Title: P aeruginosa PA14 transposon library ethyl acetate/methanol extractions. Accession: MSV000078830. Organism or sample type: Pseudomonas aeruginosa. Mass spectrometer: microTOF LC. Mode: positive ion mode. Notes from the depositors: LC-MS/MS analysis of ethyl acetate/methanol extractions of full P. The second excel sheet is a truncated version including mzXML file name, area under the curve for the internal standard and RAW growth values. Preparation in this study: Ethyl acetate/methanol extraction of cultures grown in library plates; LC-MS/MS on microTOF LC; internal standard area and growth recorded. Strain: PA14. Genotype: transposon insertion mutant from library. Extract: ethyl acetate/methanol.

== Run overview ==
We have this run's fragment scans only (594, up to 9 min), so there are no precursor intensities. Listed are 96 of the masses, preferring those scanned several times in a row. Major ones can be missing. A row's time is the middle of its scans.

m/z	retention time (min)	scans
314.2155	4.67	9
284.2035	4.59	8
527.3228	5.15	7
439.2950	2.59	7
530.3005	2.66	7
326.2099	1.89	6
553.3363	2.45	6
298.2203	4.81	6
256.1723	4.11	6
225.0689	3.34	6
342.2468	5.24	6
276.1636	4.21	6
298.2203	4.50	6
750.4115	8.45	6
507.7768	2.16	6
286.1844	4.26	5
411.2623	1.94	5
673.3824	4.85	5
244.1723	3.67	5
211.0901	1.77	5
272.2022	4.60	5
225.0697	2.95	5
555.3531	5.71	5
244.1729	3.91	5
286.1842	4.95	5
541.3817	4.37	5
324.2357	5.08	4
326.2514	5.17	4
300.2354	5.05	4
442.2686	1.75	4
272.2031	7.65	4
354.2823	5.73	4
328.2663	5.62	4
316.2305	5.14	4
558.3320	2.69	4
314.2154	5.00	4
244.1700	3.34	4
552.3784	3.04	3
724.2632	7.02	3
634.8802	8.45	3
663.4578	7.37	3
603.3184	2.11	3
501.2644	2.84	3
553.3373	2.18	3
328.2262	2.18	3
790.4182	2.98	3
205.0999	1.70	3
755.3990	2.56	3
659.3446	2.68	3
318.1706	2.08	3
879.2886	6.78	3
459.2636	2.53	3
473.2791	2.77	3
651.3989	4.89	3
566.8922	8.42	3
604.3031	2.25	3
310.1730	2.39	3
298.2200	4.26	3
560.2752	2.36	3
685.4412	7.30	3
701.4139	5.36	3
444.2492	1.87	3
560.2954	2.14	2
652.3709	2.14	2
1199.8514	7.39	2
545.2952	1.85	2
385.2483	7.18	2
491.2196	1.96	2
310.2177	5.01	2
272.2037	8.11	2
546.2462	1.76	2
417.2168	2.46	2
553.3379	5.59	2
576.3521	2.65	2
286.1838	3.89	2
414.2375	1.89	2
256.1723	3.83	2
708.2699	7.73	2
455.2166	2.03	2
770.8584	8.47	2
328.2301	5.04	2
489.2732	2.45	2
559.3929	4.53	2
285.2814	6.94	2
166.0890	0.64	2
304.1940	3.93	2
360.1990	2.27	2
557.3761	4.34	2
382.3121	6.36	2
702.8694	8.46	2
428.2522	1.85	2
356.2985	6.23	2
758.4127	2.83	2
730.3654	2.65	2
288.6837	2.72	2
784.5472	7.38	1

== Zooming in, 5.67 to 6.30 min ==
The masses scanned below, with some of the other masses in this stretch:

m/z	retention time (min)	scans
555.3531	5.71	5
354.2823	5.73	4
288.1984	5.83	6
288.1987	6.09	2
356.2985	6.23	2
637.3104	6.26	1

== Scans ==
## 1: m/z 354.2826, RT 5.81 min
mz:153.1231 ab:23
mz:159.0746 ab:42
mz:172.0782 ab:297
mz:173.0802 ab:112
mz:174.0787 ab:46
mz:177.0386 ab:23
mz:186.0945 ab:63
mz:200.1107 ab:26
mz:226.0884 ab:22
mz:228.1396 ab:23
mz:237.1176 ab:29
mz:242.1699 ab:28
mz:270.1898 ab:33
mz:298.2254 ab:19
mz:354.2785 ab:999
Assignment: Ion formula probably C24H36NO+. This scan alone may not settle the call.

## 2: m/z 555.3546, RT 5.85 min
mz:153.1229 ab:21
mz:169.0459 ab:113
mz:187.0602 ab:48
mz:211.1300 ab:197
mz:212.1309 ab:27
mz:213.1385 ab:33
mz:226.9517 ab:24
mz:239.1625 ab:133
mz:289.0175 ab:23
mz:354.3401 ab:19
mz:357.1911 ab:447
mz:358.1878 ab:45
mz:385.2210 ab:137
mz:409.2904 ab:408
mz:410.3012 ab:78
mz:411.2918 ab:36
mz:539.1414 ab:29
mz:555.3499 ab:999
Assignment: [M+Na]+ of C28H52O9; a weak lead is CCCCCCCCCC(CC(=O)O)OC(=O)CC(CCCCCCC)OC1OC(C)C(O)C(O)C1O or something close to it. Likely class: Fatty Acyls.
Fragment ions:
  m/z 169.0459 C6H10NaO4+
  m/z 187.0602 C8H11O5+
  m/z 211.1300 C10H20NaO3+
  m/z 409.2904 C22H42NaO5+ loss of C6H10O4
  m/z 555.3499 C28H52NaO9+ precursor
Chance of each structure for C28H52O9 [M+Na]+:
  40% CCCCCCCCCC(CC(=O)O)OC(=O)CC(CCCCCCC)OC1OC(C)C(O)C(O)C1O
  15% CCCCCCCCCC(CC(=O)OC(CCCCCCC)CC(=O)O)OC1OC(C)C(O)C(O)C1O
  45% other

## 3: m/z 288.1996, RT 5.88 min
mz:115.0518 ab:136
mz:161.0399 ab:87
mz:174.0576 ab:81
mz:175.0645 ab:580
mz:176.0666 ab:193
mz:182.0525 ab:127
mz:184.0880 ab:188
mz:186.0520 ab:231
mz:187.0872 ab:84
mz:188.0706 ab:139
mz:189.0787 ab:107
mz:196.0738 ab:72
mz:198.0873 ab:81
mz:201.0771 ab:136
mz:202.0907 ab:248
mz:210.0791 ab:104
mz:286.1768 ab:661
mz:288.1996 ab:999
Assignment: Reads as calcium adduct ion (CaC17H30N+).

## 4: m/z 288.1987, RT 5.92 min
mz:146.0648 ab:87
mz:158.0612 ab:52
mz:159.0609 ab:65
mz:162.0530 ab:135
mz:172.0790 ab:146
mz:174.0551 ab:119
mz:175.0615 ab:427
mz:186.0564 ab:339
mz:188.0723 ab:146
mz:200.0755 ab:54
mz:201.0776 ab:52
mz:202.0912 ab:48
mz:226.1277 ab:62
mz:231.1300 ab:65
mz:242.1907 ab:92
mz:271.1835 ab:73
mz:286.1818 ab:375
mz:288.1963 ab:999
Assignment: Reads as magnesium adduct ion (MgC14H29N2ONa+).

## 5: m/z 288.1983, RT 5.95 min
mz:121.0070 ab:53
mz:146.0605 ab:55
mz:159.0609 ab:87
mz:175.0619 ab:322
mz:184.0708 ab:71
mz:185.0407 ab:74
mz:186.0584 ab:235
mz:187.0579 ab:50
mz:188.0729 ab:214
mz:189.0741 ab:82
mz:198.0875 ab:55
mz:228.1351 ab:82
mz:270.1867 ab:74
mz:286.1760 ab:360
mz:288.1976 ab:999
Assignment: Reads as calcium adduct ion (CaC17H30N+).

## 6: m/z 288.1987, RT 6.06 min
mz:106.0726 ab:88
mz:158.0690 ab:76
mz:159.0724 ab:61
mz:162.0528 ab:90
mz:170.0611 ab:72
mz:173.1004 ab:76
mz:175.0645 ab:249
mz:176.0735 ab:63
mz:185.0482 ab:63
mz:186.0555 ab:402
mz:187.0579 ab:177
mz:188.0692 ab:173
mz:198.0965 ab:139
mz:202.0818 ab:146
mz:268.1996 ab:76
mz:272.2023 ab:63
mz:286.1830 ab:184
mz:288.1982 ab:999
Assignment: Ion formula probably C18H26NO2+. This scan alone may not settle the call.

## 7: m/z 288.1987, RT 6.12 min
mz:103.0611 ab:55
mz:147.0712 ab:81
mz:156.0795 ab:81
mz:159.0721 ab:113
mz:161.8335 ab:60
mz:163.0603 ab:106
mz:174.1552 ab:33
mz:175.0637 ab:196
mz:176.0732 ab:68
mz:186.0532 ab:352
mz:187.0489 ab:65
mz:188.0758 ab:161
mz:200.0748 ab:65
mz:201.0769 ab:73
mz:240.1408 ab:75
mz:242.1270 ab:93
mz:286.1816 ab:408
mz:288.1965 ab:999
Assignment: Ion formula C18H26NO2+; adduct and structure open.

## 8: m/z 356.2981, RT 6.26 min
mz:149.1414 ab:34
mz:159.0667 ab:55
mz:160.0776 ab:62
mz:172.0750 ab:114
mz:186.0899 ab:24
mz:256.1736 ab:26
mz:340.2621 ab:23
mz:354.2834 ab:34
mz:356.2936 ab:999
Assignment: C24H38NO+; most likely C24H37NO as [M+H]+. No structure assigned. This scan alone may not settle the call.
Fragment ions:
  m/z 172.0750 C11H10NO+ loss of C13H28
  m/z 186.0899 C12H12NO+ loss of C12H26
  m/z 340.2621 C23H34NO+ loss of CH4
  m/z 356.2936 C24H38NO+ precursor
Chance of each structure for C24H37NO [M+H]+:
  25% 3-pentadecyl-2H-isoquinolin-1-one, CCCCCCCCCCCCCCCc1cc2ccccc2c(=O)[nH]1
  7% 2-methyl-3-tetradecyl-1H-quinolin-4-one, CCCCCCCCCCCCCCc1c(C)[nH]c2ccccc2c1=O
  5% 3-pentadecyl-1H-quinolin-2-one, CCCCCCCCCCCCCCCc1cc2ccccc2[nH]c1=O
  3% 3-ethyl-2-tridecyl-1H-quinolin-4-one, CCCCCCCCCCCCCc1[nH]c2ccccc2c(=O)c1CC
  60% other

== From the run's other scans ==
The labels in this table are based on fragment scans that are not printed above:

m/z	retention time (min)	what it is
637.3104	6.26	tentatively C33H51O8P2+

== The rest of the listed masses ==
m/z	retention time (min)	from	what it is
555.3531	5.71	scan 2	tentatively CCCCCCCCCC(CC(=O)O)OC(=O)CC(CCCCCCC)OC1OC(C)C(O)C(O)C1O or an isomer, C28H52O9 [M+Na]+
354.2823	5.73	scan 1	tentatively C24H36NO+
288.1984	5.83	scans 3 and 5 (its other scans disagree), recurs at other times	probably a calcium adduct ion (perhaps background, or a peak's tail)
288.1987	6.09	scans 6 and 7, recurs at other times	tentatively C18H26NO2+ (perhaps background, or a peak's tail)
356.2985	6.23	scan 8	probably C24H37NO [M+H]+